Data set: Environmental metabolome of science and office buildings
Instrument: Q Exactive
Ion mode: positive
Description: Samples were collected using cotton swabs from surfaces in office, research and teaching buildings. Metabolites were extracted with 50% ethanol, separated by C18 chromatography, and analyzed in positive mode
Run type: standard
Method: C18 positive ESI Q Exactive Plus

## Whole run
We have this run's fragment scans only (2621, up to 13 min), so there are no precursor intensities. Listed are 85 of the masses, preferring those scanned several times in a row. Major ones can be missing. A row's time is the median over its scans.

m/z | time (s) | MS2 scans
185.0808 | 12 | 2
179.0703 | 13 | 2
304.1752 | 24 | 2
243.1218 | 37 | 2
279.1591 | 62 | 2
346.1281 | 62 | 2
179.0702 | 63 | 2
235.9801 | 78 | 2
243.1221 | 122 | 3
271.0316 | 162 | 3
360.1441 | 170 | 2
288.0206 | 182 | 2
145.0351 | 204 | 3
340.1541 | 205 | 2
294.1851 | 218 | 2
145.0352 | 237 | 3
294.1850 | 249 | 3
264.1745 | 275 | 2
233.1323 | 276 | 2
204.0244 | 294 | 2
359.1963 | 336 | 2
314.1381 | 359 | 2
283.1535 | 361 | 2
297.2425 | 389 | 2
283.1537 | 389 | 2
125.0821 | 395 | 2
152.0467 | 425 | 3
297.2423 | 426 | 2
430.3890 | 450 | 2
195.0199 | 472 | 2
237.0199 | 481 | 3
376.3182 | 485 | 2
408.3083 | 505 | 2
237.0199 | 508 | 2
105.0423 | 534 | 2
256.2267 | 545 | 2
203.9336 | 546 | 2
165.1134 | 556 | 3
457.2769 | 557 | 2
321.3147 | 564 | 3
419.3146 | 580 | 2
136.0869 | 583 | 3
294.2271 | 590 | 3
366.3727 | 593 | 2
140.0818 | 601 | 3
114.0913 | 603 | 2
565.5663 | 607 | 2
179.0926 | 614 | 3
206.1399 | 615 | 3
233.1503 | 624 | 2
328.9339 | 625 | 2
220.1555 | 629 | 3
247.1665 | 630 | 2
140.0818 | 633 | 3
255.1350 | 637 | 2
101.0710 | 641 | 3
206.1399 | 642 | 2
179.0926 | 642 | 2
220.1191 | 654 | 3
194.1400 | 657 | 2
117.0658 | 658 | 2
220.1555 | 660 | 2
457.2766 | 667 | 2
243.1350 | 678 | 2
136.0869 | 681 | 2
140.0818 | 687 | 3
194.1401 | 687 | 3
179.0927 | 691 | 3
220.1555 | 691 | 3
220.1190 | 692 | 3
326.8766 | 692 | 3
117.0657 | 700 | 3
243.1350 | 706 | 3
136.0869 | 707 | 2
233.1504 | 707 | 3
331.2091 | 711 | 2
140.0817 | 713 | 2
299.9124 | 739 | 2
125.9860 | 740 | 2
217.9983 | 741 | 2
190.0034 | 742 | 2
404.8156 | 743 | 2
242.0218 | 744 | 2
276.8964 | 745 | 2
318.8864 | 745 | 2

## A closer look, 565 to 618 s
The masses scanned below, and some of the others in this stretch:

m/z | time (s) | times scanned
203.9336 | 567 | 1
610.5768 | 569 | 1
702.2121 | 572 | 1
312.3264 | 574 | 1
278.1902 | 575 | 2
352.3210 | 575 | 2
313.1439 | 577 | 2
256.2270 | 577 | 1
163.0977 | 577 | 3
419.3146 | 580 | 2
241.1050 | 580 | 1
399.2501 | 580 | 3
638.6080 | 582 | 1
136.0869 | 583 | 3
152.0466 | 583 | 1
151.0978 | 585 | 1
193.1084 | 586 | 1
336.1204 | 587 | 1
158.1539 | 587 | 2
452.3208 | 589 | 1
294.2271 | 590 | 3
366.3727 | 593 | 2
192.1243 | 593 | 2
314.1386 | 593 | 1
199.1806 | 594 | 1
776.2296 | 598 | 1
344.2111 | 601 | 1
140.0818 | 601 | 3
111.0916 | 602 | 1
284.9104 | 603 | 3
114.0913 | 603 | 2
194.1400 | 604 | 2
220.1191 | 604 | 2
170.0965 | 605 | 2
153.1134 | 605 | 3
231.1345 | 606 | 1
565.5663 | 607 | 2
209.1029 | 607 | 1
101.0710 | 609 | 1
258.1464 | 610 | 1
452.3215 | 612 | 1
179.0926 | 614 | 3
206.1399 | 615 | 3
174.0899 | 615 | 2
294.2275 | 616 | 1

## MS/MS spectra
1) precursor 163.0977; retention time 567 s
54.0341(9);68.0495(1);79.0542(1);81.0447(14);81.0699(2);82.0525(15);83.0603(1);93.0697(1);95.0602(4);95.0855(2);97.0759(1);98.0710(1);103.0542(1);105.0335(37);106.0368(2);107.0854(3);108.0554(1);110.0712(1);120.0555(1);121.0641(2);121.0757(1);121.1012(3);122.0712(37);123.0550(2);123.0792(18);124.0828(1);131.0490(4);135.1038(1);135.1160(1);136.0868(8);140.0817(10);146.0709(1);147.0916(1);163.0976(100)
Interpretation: The ion is C8H11N4+. Confidence 1.00.
Annotated peaks: m/z 54.0341 C3H4N+; m/z 81.0447 C4H5N2+; m/z 81.0699 C6H9+; m/z 95.0602 C5H7N2+; m/z 120.0555 C6H6N3+; m/z 122.0712 C6H8N3+; m/z 123.0792 C6H9N3+•; m/z 136.0868 C7H10N3+; m/z 163.0976 precursor

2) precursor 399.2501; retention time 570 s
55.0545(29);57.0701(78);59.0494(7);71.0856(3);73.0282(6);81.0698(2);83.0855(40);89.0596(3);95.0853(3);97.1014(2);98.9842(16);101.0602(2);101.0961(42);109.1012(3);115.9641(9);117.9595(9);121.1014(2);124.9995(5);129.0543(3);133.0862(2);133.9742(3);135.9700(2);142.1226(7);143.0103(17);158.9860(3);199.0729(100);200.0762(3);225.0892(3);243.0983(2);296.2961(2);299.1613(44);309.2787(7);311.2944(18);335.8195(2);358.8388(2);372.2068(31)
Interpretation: Likely Tri(butoxyethyl)phosphate, CCCCOCCOP(=O)(OCCOCCCC)OCCOCCCC (C18H39O7P, [M+H]+). Confidence 0.78. Class: Organic phosphoric acids and derivatives.
Annotated peaks: m/z 55.0545 C4H7+; m/z 57.0701 C4H9+ from *CCCC; m/z 59.0494 C3H7O+; m/z 73.0282 C3H5O2+; m/z 83.0855 C6H11+; m/z 98.9842 H4O4P+; m/z 101.0961 C6H13O+ from *CCOCCCC; m/z 124.9995 C2H6O4P+; m/z 143.0103 C2H8O5P+; m/z 199.0729 C6H16O5P+; m/z 299.1613 C12H28O6P+ from *OP(=O)(OCCOCCCC)OCCOCCCC
Ranked candidates for C18H39O7P [M+H]+: Tri(butoxyethyl)phosphate, CCCCOCCOP(=O)(OCCOCCCC)OCCOCCCC 78%; not listed 22%

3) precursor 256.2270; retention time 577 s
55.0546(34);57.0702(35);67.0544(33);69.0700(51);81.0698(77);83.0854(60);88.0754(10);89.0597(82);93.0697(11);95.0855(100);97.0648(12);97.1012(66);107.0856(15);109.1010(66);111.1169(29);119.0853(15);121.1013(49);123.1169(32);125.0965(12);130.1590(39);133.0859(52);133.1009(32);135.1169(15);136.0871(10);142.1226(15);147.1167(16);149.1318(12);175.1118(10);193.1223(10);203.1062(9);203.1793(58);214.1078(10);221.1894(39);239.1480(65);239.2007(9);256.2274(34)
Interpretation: Best ion formula, uncertain: C15H30NO2+. Confidence 0.77.
Annotated peaks: m/z 55.0546 C4H7+; m/z 57.0702 C4H9+; m/z 67.0544 C5H7+; m/z 69.0700 C5H9+; m/z 81.0698 C6H9+; m/z 83.0854 C6H11+; m/z 93.0697 C7H9+; m/z 95.0855 C7H11+; m/z 97.0648 C6H9O+; m/z 97.1012 C7H13+; m/z 107.0856 C8H11+; m/z 109.1010 C8H13+; m/z 111.1169 C8H15+; m/z 119.0853 C9H11+; m/z 121.1013 C9H13+; m/z 123.1169 C9H15+; m/z 125.0965 C8H13O+; m/z 133.1009 C10H13+; m/z 135.1169 C10H15+; m/z 203.1793 C15H23+; m/z 221.1894 C15H25O+; m/z 239.2007 C15H27O2+; m/z 256.2274 precursor

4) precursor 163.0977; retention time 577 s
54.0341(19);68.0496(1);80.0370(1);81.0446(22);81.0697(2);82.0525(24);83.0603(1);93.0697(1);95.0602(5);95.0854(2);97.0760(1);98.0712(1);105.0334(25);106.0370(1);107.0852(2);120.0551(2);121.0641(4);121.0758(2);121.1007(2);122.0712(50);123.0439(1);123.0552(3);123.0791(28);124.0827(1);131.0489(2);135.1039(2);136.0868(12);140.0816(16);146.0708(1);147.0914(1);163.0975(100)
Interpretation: The ion is C8H11N4+. Confidence 1.00.
Annotated peaks: m/z 54.0341 C3H4N+; m/z 81.0446 C4H5N2+; m/z 95.0602 C5H7N2+; m/z 120.0551 C6H6N3+; m/z 122.0712 C6H8N3+; m/z 123.0791 C6H9N3+•; m/z 136.0868 C7H10N3+; m/z 163.0975 precursor

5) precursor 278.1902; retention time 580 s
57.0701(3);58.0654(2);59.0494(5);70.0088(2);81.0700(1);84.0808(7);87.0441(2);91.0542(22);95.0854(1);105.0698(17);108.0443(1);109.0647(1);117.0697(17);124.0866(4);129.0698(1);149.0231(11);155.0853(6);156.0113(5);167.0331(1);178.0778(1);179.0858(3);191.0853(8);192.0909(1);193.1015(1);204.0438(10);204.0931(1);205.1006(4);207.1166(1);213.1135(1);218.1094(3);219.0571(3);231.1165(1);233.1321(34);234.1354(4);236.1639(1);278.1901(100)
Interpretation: The ion is C20H24N+. Confidence 1.00. Class: Dibenzocycloheptenes.
Annotated peaks: m/z 57.0701 C4H9+; m/z 58.0654 C3H8N+; m/z 84.0808 C5H10N+; m/z 91.0542 C7H7+; m/z 105.0698 C8H9+; m/z 117.0697 C9H9+; m/z 155.0853 C12H11+; m/z 179.0858 C14H11+; m/z 191.0853 C15H11+; m/z 205.1006 C16H13+; m/z 233.1321 C18H17+; m/z 278.1901 precursor

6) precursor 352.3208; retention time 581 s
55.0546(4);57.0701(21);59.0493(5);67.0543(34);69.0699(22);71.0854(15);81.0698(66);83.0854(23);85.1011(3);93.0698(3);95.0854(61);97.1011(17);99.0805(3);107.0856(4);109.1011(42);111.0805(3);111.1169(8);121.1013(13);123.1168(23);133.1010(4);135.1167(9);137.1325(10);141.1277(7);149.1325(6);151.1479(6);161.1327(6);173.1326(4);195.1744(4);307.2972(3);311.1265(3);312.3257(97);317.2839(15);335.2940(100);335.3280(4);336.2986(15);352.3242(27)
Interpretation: The ion is C22H42NO2+. Confidence 0.98.
Annotated peaks: m/z 57.0701 C4H9+; m/z 59.0493 C3H7O+; m/z 67.0543 C5H7+; m/z 69.0699 C5H9+; m/z 71.0854 C5H11+; m/z 81.0698 C6H9+; m/z 83.0854 C6H11+; m/z 95.0854 C7H11+; m/z 97.1011 C7H13+; m/z 109.1011 C8H13+; m/z 111.1169 C8H15+; m/z 121.1013 C9H13+; m/z 123.1168 C9H15+; m/z 135.1167 C10H15+; m/z 137.1325 C10H17+; m/z 141.1277 C9H17O+; m/z 149.1325 C11H17+; m/z 151.1479 C11H19+; m/z 161.1327 C12H17+; m/z 317.2839 C22H37O+; m/z 335.2940 C22H39O2+; m/z 352.3242 precursor

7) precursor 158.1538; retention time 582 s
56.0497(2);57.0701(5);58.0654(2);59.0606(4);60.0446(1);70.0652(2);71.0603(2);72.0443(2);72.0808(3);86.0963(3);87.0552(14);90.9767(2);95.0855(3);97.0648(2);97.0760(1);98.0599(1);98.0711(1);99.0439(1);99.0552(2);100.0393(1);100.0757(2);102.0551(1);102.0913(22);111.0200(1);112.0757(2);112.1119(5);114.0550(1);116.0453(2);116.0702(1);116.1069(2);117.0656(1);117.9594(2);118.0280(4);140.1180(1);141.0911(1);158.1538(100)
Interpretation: C9H20NO+; most likely C9H19NO as [M+H]+. No structure assigned. Confidence 0.95.
Annotated peaks: m/z 56.0497 C3H6N+; m/z 57.0701 C4H9+; m/z 58.0654 C3H8N+; m/z 60.0446 C2H6NO+; m/z 70.0652 C4H8N+; m/z 72.0443 C3H6NO+; m/z 72.0808 C4H10N+; m/z 86.0963 C5H12N+; m/z 95.0855 C7H11+; m/z 100.0757 C5H10NO+; m/z 102.0913 C5H12NO+; m/z 112.1119 C7H14N+; m/z 116.1069 C6H14NO+; m/z 158.1538 precursor

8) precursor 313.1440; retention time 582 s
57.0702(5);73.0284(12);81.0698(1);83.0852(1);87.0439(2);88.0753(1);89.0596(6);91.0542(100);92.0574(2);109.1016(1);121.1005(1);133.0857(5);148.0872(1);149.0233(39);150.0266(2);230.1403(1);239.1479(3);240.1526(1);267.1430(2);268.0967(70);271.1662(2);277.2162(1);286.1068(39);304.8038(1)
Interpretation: Benzyl butyl phthalate, CCCCOC(=O)c1ccccc1C(=O)OCc1ccccc1 or a close isomer (C19H20O4, [M+H]+). Confidence 0.96. Class: Benzene and substituted derivatives.
Annotated peaks: m/z 57.0702 C4H9+; m/z 73.0284 C3H5O2+; m/z 91.0542 C7H7+; m/z 149.0233 C8H5O3+
Ranked candidates for C19H20O4 [M+H]+: Benzyl butyl phthalate, CCCCOC(=O)c1ccccc1C(=O)OCc1ccccc1 35%; not listed 65%

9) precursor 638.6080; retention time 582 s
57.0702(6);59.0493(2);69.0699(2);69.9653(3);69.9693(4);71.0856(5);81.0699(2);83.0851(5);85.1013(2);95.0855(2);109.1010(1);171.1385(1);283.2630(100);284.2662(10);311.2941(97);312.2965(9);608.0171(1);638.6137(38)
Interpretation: The ion is C40H80NO4+. Confidence 0.95.
Annotated peaks: m/z 57.0702 C4H9+; m/z 71.0856 C5H11+; m/z 83.0851 C6H11+; m/z 283.2630 C18H35O2+; m/z 311.2941 C20H39O2+; m/z 638.6137 precursor

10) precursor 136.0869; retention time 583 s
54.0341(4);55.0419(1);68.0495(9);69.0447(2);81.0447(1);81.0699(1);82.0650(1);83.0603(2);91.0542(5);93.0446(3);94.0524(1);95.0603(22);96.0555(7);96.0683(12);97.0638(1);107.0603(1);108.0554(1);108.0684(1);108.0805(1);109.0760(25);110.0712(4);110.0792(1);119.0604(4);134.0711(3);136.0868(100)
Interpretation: The ion is C7H10N3+. Confidence 1.00.
Annotated peaks: m/z 54.0341 C3H4N+; m/z 68.0495 C4H6N+; m/z 69.0447 C3H5N2+; m/z 81.0447 C4H5N2+; m/z 81.0699 C6H9+; m/z 83.0603 C4H7N2+; m/z 93.0446 C5H5N2+; m/z 95.0603 C5H7N2+; m/z 96.0555 C4H6N3+; m/z 107.0603 C6H7N2+; m/z 108.0554 C5H6N3+; m/z 109.0760 C6H9N2+; m/z 110.0712 C5H8N3+; m/z 119.0604 C7H7N2+; m/z 136.0868 precursor

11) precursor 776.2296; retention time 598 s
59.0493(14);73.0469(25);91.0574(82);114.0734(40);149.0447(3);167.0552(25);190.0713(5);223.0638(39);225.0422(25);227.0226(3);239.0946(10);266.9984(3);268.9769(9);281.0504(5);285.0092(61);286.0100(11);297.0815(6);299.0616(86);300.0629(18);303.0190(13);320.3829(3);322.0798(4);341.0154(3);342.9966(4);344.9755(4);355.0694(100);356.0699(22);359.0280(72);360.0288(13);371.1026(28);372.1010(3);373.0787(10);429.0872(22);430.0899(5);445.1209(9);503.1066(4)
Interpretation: Likely siloxane background ion. Confidence 0.95.

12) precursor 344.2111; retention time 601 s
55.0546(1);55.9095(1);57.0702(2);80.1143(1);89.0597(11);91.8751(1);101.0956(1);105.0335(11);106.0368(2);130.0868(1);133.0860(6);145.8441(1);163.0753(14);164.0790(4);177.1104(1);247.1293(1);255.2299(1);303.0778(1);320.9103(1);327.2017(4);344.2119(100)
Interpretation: Low-mass fragments fit 133.0860 C6H13O3+, 130.0868 C6H12NO2+, 89.0597 C4H9O2+, 57.0702 C4H9+, 55.0546 C4H7+.

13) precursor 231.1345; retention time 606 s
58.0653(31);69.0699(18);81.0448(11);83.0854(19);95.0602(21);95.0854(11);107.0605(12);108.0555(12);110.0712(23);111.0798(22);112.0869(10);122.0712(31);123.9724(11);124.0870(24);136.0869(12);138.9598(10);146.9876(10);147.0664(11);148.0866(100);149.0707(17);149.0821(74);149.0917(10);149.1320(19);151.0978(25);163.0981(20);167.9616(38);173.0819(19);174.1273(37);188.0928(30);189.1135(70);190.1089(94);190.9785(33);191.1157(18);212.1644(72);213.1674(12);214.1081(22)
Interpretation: Best ion formula, uncertain: C11H15N6+. This ion alone may not settle the call. Confidence 0.61.
Annotated peaks: m/z 58.0653 C3H8N+; m/z 69.0699 C5H9+; m/z 81.0448 C4H5N2+; m/z 83.0854 C6H11+; m/z 95.0602 C5H7N2+; m/z 95.0854 C7H11+; m/z 107.0605 C6H7N2+; m/z 108.0555 C5H6N3+; m/z 110.0712 C5H8N3+; m/z 112.0869 C5H10N3+; m/z 122.0712 C6H8N3+; m/z 124.0870 C6H10N3+; m/z 136.0869 C7H10N3+; m/z 147.0664 C7H7N4+; m/z 148.0866 C8H10N3+; m/z 149.0821 C7H9N4+; m/z 151.0978 C7H11N4+; m/z 163.0981 C8H11N4+; m/z 173.0819 C9H9N4+; m/z 188.0928 C9H10N5+; m/z 189.1135 C10H13N4+; m/z 190.1089 C9H12N5+; m/z 214.1081 C11H12N5+

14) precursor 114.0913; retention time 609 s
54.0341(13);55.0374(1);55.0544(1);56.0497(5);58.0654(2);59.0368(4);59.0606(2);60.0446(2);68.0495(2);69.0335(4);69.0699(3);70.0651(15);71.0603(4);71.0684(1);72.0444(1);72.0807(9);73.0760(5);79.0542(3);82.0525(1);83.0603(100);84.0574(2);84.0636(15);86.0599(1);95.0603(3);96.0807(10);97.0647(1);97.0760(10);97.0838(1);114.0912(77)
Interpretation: The ion is C6H12NO+.

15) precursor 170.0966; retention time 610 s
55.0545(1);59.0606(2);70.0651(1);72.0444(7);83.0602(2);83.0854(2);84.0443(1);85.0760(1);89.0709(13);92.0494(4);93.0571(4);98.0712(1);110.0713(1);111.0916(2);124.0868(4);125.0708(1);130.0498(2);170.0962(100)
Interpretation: Best ion formula, uncertain: C12H12N+. Possibly formed in the source.

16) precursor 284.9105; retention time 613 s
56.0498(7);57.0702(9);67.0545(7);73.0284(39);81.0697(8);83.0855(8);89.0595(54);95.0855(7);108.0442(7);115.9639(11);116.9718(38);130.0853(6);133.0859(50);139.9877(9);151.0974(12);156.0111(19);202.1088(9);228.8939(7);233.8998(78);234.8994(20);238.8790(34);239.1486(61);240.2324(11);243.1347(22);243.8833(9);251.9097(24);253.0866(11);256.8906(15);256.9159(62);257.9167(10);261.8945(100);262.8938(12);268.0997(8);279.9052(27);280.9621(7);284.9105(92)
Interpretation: Likely inorganic or metal-containing ion. Confidence 0.80.

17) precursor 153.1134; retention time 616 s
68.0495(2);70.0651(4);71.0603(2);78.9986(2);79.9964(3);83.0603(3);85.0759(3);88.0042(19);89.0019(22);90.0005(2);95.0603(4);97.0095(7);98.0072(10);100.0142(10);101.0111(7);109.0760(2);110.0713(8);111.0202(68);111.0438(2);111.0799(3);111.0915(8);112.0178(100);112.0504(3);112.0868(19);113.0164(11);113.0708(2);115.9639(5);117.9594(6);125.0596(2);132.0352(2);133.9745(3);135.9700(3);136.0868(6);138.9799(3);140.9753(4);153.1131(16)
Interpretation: The ion is C7H13N4+. A better scan would help confirm this. Some main peaks are unassigned, so the spectrum may be mixed.

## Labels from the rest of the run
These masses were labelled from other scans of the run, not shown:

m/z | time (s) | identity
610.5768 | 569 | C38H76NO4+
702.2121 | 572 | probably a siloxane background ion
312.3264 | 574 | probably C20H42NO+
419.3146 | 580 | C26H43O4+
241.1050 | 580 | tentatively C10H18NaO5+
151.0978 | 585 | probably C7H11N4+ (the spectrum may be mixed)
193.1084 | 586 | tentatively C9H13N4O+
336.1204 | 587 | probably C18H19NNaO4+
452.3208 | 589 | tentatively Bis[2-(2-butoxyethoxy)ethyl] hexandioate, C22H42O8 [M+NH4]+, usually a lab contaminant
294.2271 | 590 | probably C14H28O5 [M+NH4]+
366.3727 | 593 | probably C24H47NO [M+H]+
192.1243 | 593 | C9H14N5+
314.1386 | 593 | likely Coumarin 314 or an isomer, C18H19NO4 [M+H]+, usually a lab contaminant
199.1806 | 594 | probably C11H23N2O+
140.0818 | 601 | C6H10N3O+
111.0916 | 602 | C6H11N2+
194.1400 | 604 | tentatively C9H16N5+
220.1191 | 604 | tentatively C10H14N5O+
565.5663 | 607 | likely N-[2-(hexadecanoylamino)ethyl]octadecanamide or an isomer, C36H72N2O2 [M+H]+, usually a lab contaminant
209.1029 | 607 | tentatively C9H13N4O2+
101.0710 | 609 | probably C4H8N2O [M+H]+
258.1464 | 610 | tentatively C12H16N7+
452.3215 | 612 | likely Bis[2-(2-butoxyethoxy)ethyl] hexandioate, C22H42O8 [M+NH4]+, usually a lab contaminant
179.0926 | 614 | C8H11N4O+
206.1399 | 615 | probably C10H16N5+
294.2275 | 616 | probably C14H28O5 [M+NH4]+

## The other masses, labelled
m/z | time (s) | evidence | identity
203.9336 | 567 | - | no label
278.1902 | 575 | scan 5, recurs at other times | C20H24N+ (perhaps background, or a peak's tail)
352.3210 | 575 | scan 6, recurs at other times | C22H42NO2+ (perhaps background, or a peak's tail)
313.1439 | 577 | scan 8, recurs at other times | Benzyl butyl phthalate or an isomer, C19H20O4 [M+H]+, usually a lab contaminant (perhaps background, or a peak's tail)
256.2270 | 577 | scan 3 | tentatively C15H30NO2+
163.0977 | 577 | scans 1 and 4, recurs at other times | C8H11N4+ (perhaps background, or a peak's tail)
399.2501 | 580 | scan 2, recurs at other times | likely Tri(butoxyethyl)phosphate, C18H39O7P [M+H]+, usually a lab contaminant (perhaps background, or a peak's tail)
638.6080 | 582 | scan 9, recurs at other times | C40H80NO4+ (perhaps background, or a peak's tail)
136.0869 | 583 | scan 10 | C7H10N3+
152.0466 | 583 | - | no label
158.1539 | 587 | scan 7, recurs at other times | probably C9H19NO [M+H]+ (perhaps background, or a peak's tail)
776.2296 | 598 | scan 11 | probably a siloxane background ion
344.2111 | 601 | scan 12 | no label
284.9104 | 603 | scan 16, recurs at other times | probably an inorganic or metal-containing ion (perhaps background, or a peak's tail)
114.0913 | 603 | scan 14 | probably C6H12NO+
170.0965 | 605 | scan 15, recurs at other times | tentatively C12H12N+ (perhaps background, or a peak's tail)
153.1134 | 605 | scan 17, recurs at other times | probably C7H13N4+ (the spectrum may be mixed) (perhaps background, or a peak's tail)
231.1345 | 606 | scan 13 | tentatively C11H15N6+
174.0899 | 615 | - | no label